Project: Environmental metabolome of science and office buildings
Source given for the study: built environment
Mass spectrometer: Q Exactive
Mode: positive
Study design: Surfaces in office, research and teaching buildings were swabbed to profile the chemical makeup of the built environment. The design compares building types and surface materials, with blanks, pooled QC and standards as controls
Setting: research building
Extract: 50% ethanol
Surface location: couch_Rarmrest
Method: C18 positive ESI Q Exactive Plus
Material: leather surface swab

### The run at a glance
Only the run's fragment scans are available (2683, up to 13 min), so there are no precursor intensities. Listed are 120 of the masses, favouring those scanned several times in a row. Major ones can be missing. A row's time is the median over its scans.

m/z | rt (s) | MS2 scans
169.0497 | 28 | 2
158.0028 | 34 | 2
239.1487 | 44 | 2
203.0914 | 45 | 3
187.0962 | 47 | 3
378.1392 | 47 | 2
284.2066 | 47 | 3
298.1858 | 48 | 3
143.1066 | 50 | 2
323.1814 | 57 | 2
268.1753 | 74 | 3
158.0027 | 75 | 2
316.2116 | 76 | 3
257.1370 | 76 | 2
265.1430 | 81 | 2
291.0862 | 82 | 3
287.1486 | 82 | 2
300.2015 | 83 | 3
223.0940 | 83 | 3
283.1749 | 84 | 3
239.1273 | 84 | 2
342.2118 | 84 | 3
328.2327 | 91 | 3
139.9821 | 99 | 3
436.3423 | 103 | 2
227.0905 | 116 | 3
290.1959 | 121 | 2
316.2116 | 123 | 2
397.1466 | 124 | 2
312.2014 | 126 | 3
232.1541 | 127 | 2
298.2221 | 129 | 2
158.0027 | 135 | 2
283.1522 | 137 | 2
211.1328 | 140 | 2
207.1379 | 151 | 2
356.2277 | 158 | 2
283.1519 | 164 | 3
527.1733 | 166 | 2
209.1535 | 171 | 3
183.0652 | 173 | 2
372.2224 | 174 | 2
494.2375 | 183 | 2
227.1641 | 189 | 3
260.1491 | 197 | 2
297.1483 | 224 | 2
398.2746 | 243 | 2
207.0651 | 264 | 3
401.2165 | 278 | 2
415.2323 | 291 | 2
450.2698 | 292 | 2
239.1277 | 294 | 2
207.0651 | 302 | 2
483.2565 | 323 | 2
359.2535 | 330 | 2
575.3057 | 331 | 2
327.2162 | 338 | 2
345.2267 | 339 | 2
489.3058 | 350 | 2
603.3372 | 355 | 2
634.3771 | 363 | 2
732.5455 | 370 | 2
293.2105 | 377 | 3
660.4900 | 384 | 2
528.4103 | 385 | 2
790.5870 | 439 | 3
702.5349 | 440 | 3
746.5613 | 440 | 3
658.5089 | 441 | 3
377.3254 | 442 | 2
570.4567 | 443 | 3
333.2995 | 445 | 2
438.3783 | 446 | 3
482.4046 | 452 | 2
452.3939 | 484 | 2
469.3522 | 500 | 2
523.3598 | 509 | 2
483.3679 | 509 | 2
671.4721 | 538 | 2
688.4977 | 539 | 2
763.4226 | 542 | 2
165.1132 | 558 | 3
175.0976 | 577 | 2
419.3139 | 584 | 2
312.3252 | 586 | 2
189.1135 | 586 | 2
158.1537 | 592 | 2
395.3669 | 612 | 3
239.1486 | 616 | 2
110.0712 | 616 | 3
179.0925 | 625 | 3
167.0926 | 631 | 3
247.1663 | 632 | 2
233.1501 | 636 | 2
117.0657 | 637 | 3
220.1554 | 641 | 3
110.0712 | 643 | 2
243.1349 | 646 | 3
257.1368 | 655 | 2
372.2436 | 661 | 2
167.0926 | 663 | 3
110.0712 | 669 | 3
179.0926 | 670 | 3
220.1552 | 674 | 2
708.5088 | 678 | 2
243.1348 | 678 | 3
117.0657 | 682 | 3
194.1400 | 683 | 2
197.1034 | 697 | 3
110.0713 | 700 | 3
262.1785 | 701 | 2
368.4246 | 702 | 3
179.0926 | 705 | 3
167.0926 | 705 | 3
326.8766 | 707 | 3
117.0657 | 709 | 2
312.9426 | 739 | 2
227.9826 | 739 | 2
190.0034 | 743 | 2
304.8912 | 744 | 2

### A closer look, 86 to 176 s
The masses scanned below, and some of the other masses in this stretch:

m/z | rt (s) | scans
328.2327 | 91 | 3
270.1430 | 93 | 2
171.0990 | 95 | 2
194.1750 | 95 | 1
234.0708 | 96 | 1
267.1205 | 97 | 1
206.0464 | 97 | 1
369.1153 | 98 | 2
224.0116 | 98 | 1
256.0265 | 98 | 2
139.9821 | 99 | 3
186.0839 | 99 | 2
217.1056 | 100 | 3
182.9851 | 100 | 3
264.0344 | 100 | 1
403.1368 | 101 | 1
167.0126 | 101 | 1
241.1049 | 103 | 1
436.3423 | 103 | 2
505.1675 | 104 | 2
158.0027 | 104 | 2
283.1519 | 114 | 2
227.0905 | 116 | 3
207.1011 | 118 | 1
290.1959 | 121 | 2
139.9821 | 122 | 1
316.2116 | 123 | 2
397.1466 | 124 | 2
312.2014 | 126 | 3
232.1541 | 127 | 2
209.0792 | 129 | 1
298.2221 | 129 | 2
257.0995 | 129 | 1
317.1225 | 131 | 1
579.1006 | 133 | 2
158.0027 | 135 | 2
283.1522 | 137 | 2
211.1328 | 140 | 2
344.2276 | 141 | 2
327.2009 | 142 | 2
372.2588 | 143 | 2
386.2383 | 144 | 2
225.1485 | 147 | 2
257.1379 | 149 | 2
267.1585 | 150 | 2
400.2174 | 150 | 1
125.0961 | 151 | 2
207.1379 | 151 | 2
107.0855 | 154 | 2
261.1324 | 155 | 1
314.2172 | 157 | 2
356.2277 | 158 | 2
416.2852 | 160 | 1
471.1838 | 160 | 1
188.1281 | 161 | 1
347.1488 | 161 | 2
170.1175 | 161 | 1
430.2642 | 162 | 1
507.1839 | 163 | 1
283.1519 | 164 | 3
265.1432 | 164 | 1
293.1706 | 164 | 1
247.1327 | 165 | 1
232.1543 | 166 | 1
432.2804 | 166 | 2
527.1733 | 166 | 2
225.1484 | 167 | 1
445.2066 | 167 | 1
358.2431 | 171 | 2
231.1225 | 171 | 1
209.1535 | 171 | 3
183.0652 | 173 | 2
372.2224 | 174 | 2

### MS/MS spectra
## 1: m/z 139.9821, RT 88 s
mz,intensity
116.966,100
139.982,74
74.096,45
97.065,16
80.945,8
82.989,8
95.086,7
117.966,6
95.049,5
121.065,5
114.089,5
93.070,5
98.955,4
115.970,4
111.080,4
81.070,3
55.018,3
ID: No confident formula. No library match.

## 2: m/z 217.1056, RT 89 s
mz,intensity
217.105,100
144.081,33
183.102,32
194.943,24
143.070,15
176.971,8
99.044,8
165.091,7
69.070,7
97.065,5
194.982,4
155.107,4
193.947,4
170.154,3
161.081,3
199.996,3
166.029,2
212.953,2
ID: By mass alone: 161.081 C7H13O4+, 155.107 C9H15O2+, 143.070 C7H11O3+, 99.044 C5H7O2+, 97.065 C6H9O+, 69.070 C5H9+. No confident formula. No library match.

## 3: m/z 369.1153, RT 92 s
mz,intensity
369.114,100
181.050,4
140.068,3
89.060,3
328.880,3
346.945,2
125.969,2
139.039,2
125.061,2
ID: Best ion formula, uncertain: C15H22NaO9+.
Peaks:
369.114: C15H22NaO9+ (precursor)
181.050: C9H9O4+
139.039: C7H7O3+
125.061: C7H9O2+
89.060: C4H9O2+
Structure candidates for C15H22O9 [M+Na]+, most likely first:
CCOC(=O)CC1C(COC(C)=O)OC(OC(C)=O)C1OC(C)=O, p=0.20
other, p=0.80

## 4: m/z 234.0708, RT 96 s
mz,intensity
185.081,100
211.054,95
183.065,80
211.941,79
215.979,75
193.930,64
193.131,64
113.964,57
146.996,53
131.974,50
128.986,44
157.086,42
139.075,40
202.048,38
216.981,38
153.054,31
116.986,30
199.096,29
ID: No confident formula. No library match.

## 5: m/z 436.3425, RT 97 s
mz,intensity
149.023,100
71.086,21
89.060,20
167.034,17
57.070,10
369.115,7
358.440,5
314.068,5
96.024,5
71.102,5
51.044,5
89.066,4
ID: Ion C26H46NO4+, likely [M+NH4]+ of C26H42O4; structure open.
Peaks:
167.034: C8H7O4+
149.023: C8H5O3+
71.086: C5H11+
57.070: C4H9+
Structure candidates for C26H42O4 [M+NH4]+, most likely first:
Dinonyl phthalate, CCCCCCCCCOC(=O)c1ccccc1C(=O)OCCCCCCCCC, p=0.11
Octyl decyl phthalate, CCCCCCCCCCOC(=O)c1ccccc1C(=O)OCCCCCCCC, p=0.05
1-O-heptyl 2-O-undecyl benzene-1,2-dicarboxylate, CCCCCCCCCCCOC(=O)c1ccccc1C(=O)OCCCCCCC, p=0.04
bis(2-ethylheptyl) benzene-1,2-dicarboxylate, CCCCCC(CC)COC(=O)c1ccccc1C(=O)OCC(CC)CCCCC, p=0.03
other, p=0.77

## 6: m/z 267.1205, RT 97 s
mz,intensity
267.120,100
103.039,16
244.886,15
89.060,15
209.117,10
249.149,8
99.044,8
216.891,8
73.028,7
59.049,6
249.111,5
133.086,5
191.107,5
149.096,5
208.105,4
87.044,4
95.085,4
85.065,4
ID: Ion C12H20NaO5+, likely [M+Na]+ of C12H20O5; structure open. This scan alone may not settle the call.
Peaks:
267.120: C12H20NaO5+ (precursor)
209.117: C12H17O3+
191.107: C12H15O2+
149.096: C10H13O+
133.086: C6H13O3+
103.039: C4H7O3+
99.044: C5H7O2+
95.085: C7H11+
89.060: C4H9O2+
87.044: C4H7O2+
85.065: C5H9O+
73.028: C3H5O2+
59.049: C3H7O+

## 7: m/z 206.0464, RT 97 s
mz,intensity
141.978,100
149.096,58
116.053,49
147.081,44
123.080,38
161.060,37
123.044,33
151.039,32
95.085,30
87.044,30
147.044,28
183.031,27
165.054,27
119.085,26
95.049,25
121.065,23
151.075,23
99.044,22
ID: By mass alone: 123.044 C7H7O2+, 99.044 C5H7O2+, 95.049 C6H7O+, 87.044 C4H7O2+. No confident formula. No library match.

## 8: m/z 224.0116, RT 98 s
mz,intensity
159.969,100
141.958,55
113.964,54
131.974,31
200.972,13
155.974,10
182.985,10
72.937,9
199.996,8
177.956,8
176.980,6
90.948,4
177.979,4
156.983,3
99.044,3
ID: Likely inorganic or metal-containing ion.

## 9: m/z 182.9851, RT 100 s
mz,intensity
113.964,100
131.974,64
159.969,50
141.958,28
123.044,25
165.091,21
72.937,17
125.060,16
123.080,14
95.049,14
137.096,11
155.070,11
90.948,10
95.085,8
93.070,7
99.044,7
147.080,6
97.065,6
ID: Probably not a sample metabolite as such: iron adduct ion, FeC5H7N2O2+. This scan alone may not settle the call.

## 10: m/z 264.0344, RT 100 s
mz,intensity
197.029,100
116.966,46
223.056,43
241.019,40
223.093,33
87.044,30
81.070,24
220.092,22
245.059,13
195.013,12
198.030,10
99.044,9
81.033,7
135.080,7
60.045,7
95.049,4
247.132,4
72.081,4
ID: By mass alone: 81.033 C5H5O+, 60.045 C2H6NO+. No confident formula. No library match.

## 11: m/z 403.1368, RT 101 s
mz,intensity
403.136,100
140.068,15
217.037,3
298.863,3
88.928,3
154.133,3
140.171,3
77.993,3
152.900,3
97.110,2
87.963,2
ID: Best ion formula, uncertain: C19H24NaO8+. This scan alone may not settle the call.

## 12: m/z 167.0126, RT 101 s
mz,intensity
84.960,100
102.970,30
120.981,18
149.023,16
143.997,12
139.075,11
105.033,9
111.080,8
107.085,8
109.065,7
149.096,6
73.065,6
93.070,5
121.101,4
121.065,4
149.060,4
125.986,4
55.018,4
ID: Likely inorganic or metal-containing ion. This scan alone may not settle the call.

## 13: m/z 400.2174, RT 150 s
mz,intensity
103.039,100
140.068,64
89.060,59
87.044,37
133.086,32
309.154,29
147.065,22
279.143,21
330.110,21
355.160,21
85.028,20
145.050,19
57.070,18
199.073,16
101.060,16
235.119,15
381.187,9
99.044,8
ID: Precursor loses C2H7N to 355.160, C3H9NO2 to 309.154. By mass alone: 147.065 C6H11O4+, 145.050 C6H9O4+, 133.086 C6H13O3+, 103.039 C4H7O3+, 101.060 C5H9O2+, 99.044 C5H7O2+, 89.060 C4H9O2+, 87.044 C4H7O2+, 85.028 C4H5O2+, 57.070 C4H9+. Often a marker: 133.086 (polyethylene glycol unit), 89.060 (polyethylene glycol unit); isomers are possible. No confident formula. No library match.

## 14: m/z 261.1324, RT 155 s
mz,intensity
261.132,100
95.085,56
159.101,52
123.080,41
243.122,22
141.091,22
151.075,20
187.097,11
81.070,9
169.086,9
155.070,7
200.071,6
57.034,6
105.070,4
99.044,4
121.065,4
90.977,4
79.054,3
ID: Best ion formula, uncertain: C12H21O6+.
Peaks:
261.132: C12H21O6+ (precursor)
243.122: C12H19O5+ (loss of H2O)
187.097: C9H15O4+ (loss of C3H6O2)
169.086: C9H13O3+ (loss of C3H8O3)
159.101: C8H15O3+
155.070: C8H11O3+
151.075: C9H11O2+
141.091: C8H13O2+
123.080: C8H11O+
121.065: C8H9O+
105.070: C8H9+
99.044: C5H7O2+
95.085: C7H11+
81.070: C6H9+
79.054: C6H7+
57.034: C3H5O+

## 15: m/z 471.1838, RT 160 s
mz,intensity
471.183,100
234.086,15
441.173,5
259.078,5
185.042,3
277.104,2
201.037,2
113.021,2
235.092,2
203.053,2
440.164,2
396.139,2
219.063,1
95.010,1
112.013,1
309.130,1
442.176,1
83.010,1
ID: Ion C20H32NaO11+, likely [M+Na]+ of C20H32O11; structure open. Likely class: Benzene and substituted derivatives.
Peaks:
471.183: C20H32NaO11+ (precursor)
441.173: C19H30NaO10+ (loss of CH2O)
440.164: C19H29NaO10+•
396.139: C17H25NaO9+•
309.130: C14H22NaO6+
277.104: C13H18NaO5+
259.078: C9H16NaO7+
234.086: C11H15NaO4+•
219.063: C10H12NaO4+
203.053: C6H12NaO6+
201.037: C6H10NaO6+
185.042: C6H10NaO5+
113.021: C3H6NaO3+
95.010: C3H4NaO2+
83.010: C2H4NaO2+
Structure candidates for C20H32O11 [M+Na]+, most likely first:
COc1cc(CCCO)cc(OC)c1OC(CO)COC1OC(CO)C(O)C(O)C1O (in silico), p=0.19
COc1cc(OC(CO)COC2OC(CO)C(O)C(O)C2O)c(OC)cc1CCCO, p=0.13
other, p=0.68

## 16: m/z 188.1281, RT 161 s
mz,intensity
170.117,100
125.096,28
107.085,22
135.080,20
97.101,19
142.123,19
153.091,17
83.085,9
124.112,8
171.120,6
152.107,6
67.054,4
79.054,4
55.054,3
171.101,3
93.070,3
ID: [M+H]+ of C9H17NO3; best candidate, uncertain: 9-amino-9-oxononanoic acid, NC(=O)CCCCCCCC(=O)O.
Peaks:
170.117: C9H16NO2+ (loss of H2O)
153.091: C9H13O2+ (loss of H2O + NH3)
152.107: C9H14NO+ (loss of 2 H2O)
142.123: C8H16NO+ (loss of CH2O2)
135.080: C9H11O+ (loss of 2 H2O + NH3)
125.096: C8H13O+ (loss of CH5NO2)
124.112: C8H14N+ (loss of CH2O2 + H2O)
107.085: C8H11+
97.101: C7H13+ (loss of C2H5NO3)
83.085: C6H11+
Structure candidates for C9H17NO3 [M+H]+, most likely first:
9-amino-9-oxononanoic acid, NC(=O)CCCCCCCC(=O)O, p=0.53
8-amino-7-oxononanoic acid, CC(N)C(=O)CCCCCC(=O)O, p=0.07
8-amino-2-methyl-8-oxooctanoic acid, CC(CCCCCC(N)=O)C(=O)O, p=0.05
other, p=0.35

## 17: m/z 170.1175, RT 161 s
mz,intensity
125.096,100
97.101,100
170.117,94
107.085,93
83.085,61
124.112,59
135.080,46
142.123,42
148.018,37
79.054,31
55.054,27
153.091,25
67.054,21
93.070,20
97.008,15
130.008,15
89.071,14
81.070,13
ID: Elutes with scan 16, and the two masses fit one molecule, C9H17NO3, as [M+H]+ there and [M+H-H2O]+ here. The ion is then C9H16NO2+.
Peaks:
170.117: C9H16NO2+ (precursor)
153.091: C9H13O2+ (loss of NH3)
142.123: C8H16NO+ (loss of CO)
135.080: C9H11O+ (loss of H2O + NH3)
125.096: C8H13O+ (loss of CH3NO)
124.112: C8H14N+ (loss of CH2O2)
107.085: C8H11+ (loss of CH5NO2)
97.101: C7H13+ (loss of C2H3NO2)
93.070: C7H9+ (loss of C2H7NO2)
83.085: C6H11+ (loss of C3H5NO2)
81.070: C6H9+ (loss of C3H7NO2)
79.054: C6H7+ (loss of C3H9NO2)
67.054: C5H7+
55.054: C4H7+

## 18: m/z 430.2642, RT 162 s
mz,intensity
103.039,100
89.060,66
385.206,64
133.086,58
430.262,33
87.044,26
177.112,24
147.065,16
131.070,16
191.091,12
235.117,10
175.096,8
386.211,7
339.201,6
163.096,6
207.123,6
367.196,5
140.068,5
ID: Ion C18H40NO10+, likely [M+NH4]+ of C18H36O10; structure open.
Peaks:
430.262: C18H40NO10+ (precursor)
385.206: C16H33O10+ (loss of C2H7N)
367.196: C16H31O9+
339.201: C15H31O8+ (loss of C3H9NO2)
235.117: C10H19O6+
207.123: C9H19O5+
191.091: C8H15O5+
177.112: C8H17O4+
175.096: C8H15O4+
163.096: C7H15O4+
147.065: C6H11O4+
133.086: C6H13O3+
131.070: C6H11O3+
103.039: C4H7O3+
89.060: C4H9O2+
87.044: C4H7O2+
Structure candidates for C18H36O10 [M+NH4]+, most likely first:
CCOC(=O)COCCOCCOCCOCCOCCOCCOCCO, p=0.35
COC(=O)CCOCCOCCOCCOCCOCCOCCOCCO, p=0.13
other, p=0.52

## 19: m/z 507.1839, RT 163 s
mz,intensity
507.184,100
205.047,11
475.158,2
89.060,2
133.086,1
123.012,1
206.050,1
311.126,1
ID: Best ion formula, uncertain: C23H32NaO11+.
Peaks:
507.184: C23H32NaO11+ (precursor)
475.158: C22H28NaO10+ (loss of CH4O)
311.126: C17H20NaO4+
205.047: C9H10NaO4+
133.086: C6H13O3+
89.060: C4H9O2+

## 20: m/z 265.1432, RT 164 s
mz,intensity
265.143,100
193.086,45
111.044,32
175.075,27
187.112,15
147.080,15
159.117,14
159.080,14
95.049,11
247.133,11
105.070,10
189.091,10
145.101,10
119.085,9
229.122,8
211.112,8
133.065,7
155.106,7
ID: Composition C15H21O4+; not identified further.
Peaks:
265.143: C15H21O4+ (precursor)
247.133: C15H19O3+ (loss of H2O)
229.122: C15H17O2+ (loss of 2 H2O)
211.112: C15H15O+ (loss of 3 H2O)
193.086: C11H13O3+ (loss of C4H8O)
189.091: C12H13O2+ (loss of C3H8O2)
187.112: C13H15O+ (loss of C2H6O3)
175.075: C11H11O2+ (loss of C4H10O2)
159.117: C12H15+
159.080: C11H11O+
155.106: C9H15O2+
147.080: C10H11O+
145.101: C11H13+
133.065: C9H9O+
119.085: C9H11+
111.044: C6H7O2+
105.070: C8H9+
95.049: C6H7O+

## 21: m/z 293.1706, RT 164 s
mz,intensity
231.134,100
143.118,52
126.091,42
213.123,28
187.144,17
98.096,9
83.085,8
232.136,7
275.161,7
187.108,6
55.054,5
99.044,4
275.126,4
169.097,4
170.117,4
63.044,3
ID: [M+H]+ of C12H24N2O6, probably O=C(NCCCCCCNC(=O)OCCO)OCCO.
Peaks:
275.161: C12H23N2O5+ (loss of H2O)
231.134: C10H19N2O4+ (*C(=O)NCCCCCCNC(=O)OCCO)
213.123: C10H17N2O3+
187.144: C9H19N2O2+
187.108: C8H15N2O3+
143.118: C7H15N2O+
126.091: C7H12NO+
98.096: C6H12N+
83.085: C6H11+
55.054: C4H7+
Structure candidates for C12H24N2O6 [M+H]+, most likely first:
O=C(NCCCCCCNC(=O)OCCO)OCCO, p=0.76
other, p=0.24

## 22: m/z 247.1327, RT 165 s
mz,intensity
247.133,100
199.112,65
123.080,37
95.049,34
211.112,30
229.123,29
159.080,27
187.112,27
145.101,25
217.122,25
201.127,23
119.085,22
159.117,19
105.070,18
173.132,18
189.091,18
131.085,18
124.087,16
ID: Composition C15H19O3+; not identified further.
Peaks:
247.133: C15H19O3+ (precursor)
229.123: C15H17O2+ (loss of H2O)
217.122: C14H17O2+ (loss of CH2O)
211.112: C15H15O+ (loss of 2 H2O)
201.127: C14H17O+ (loss of CH2O2)
199.112: C14H15O+ (loss of CH4O2)
189.091: C12H13O2+ (loss of C3H6O)
187.112: C13H15O+ (loss of C2H4O2)
173.132: C13H17+ (loss of C2H2O3)
159.117: C12H15+ (loss of C3H4O3)
159.080: C11H11O+ (loss of C4H8O2)
145.101: C11H13+
131.085: C10H11+
123.080: C8H11O+
119.085: C9H11+
105.070: C8H9+
95.049: C6H7O+

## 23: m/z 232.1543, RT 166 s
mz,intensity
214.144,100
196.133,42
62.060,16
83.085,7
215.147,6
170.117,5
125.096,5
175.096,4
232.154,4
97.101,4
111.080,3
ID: Composition C11H22NO4+; not identified further.
Peaks:
232.154: C11H22NO4+ (precursor)
214.144: C11H20NO3+ (loss of H2O)
196.133: C11H18NO2+ (loss of 2 H2O)
175.096: C8H15O4+ (loss of C3H7N)
170.117: C9H16NO2+ (loss of C2H6O2)
125.096: C8H13O+
83.085: C6H11+
62.060: C2H8NO+

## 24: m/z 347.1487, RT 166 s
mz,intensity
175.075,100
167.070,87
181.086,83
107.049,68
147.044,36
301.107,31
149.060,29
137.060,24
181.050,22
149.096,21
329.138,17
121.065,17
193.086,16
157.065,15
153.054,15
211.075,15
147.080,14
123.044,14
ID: Composition C19H23O6+; not identified further.
Peaks:
329.138: C19H21O5+ (loss of H2O)
301.107: C17H17O5+ (loss of C2H6O)
211.075: C14H11O2+
193.086: C11H13O3+
181.086: C10H13O3+
181.050: C9H9O4+
175.075: C11H11O2+
167.070: C9H11O3+
157.065: C11H9O+
153.054: C8H9O3+
149.096: C10H13O+
149.060: C9H9O2+
147.080: C10H11O+
147.044: C9H7O2+
137.060: C8H9O2+
123.044: C7H7O2+
121.065: C8H9O+
107.049: C7H7O+

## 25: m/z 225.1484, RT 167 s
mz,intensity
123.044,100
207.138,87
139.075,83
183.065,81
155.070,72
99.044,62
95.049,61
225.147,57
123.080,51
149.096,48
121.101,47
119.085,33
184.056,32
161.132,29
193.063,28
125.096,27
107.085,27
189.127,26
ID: Composition C13H21O3+; not identified further.
Peaks:
225.147: C13H21O3+ (precursor)
207.138: C13H19O2+ (loss of H2O)
189.127: C13H17O+ (loss of 2 H2O)
161.132: C12H17+ (loss of CH2O2 + H2O)
155.070: C8H11O3+ (loss of C5H10)
149.096: C10H13O+ (loss of C3H8O2)
139.075: C8H11O2+ (loss of C5H10O)
125.096: C8H13O+
123.080: C8H11O+
123.044: C7H7O2+
121.101: C9H13+
119.085: C9H11+
107.085: C8H11+
99.044: C5H7O2+
95.049: C6H7O+

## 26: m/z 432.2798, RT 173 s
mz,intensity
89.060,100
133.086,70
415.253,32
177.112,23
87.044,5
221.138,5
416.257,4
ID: [M+NH4]+ of C18H38O10, probably Nonaethylene glycol, OCCOCCOCCOCCOCCOCCOCCOCCOCCO.
Peaks:
415.253: C18H39O10+ (loss of NH3)
221.138: C10H21O5+ (*CCOCCOCCOCCOCCO)
177.112: C8H17O4+ (*CCOCCOCCOCCO)
133.086: C6H13O3+ (*CCOCCOCCO)
89.060: C4H9O2+ (*CCOCCO)
87.044: C4H7O2+
Structure candidates for C18H38O10 [M+NH4]+, most likely first:
Nonaethylene glycol, OCCOCCOCCOCCOCCOCCOCCOCCOCCO, p=0.88
other, p=0.12

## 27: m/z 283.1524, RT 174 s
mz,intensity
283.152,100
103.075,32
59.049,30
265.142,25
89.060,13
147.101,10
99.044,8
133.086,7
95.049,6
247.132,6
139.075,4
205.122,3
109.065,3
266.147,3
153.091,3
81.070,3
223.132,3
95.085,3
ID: Precursor loses H2O to 265.142, 2 H2O to 247.132. By mass alone: 147.101 C7H15O3+, 133.086 C6H13O3+, 109.065 C7H9O+, 103.075 C5H11O2+, 99.044 C5H7O2+, 95.085 C7H11+, 95.049 C6H7O+, 89.060 C4H9O2+, 81.070 C6H9+, 59.049 C3H7O+. Often a marker: 133.086 (polyethylene glycol unit), 89.060 (polyethylene glycol unit); isomers are possible. No confident formula. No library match.

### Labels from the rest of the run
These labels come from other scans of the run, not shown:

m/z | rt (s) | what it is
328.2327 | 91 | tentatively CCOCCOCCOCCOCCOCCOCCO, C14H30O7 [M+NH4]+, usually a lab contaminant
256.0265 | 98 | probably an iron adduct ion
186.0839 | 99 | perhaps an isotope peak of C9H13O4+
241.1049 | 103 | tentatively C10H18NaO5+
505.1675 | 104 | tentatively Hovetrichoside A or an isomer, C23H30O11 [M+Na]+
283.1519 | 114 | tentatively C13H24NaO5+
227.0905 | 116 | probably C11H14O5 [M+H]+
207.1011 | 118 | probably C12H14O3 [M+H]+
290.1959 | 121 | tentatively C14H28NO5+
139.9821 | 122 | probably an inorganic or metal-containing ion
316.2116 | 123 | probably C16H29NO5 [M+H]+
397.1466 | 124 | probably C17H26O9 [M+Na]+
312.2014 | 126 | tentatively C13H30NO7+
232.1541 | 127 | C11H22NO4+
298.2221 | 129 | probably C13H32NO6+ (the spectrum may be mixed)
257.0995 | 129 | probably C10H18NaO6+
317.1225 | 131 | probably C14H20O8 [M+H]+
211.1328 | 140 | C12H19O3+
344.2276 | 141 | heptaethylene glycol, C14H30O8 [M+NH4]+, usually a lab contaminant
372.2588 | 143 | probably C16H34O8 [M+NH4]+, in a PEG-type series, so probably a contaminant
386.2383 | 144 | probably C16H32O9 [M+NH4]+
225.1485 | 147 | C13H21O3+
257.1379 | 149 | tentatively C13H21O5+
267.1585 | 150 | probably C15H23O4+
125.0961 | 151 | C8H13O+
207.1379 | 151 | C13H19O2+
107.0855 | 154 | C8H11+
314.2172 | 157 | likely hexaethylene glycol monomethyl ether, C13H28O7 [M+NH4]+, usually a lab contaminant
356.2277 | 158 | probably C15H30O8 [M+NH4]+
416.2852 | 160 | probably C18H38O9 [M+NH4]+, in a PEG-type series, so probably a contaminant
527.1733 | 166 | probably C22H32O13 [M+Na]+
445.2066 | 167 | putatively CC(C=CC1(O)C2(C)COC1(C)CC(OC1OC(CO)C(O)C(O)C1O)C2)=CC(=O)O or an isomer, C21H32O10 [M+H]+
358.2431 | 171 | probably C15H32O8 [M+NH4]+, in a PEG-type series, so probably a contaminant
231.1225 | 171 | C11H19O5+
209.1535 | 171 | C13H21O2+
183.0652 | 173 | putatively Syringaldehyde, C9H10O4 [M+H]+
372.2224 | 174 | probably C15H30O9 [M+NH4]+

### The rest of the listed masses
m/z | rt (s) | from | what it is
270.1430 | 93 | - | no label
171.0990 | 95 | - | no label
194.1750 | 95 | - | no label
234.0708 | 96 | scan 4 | no label
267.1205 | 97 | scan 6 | probably C12H20O5 [M+Na]+
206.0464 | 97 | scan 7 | no label
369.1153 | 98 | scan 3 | tentatively C15H22NaO9+
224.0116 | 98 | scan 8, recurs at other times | probably an inorganic or metal-containing ion (perhaps background, or a peak's tail)
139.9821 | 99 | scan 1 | no label
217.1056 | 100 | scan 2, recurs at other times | no label (perhaps background, or a peak's tail)
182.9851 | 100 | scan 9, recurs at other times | probably an iron adduct ion (perhaps background, or a peak's tail)
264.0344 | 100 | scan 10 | no label
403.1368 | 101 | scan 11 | tentatively C19H24NaO8+
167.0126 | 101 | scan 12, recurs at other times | probably an inorganic or metal-containing ion (perhaps background, or a peak's tail)
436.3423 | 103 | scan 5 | probably C26H42O4 [M+NH4]+
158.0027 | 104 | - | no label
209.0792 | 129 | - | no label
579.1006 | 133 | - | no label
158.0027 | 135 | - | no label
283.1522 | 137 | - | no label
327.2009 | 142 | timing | probably [M+H]+ of the molecule that gives 344.2276 (heptaethylene glycol), usually a lab contaminant
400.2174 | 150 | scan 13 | no label
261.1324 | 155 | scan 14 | tentatively C12H21O6+
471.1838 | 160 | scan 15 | probably C20H32O11 [M+Na]+
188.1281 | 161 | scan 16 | tentatively 9-amino-9-oxononanoic acid, C9H17NO3 [M+H]+
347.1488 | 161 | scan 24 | C19H23O6+
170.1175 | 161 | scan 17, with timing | probably [M+H-H2O]+ of the molecule that gives 188.1281 (tentatively 9-amino-9-oxononanoic acid)
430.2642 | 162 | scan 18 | probably C18H36O10 [M+NH4]+
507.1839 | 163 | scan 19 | tentatively C23H32NaO11+
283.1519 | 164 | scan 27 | no label
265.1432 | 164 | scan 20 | C15H21O4+
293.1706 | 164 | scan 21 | likely O=C(NCCCCCCNC(=O)OCCO)OCCO, C12H24N2O6 [M+H]+
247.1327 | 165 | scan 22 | C15H19O3+
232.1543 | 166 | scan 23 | C11H22NO4+
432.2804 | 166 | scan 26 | likely Nonaethylene glycol, C18H38O10 [M+NH4]+, usually a lab contaminant
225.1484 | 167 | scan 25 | C13H21O3+

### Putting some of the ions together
- At 141 s, 2 masses probably come from one molecule, heptaethylene glycol (C14H30O8), usually a lab contaminant: 344.2276 [M+NH4]+ and 327.2009 [M+H]+.
- At 161 s, 2 masses probably come from one molecule, tentatively 9-amino-9-oxononanoic acid (C9H17NO3): 188.1281 [M+H]+ and 170.1175 [M+H-H2O]+.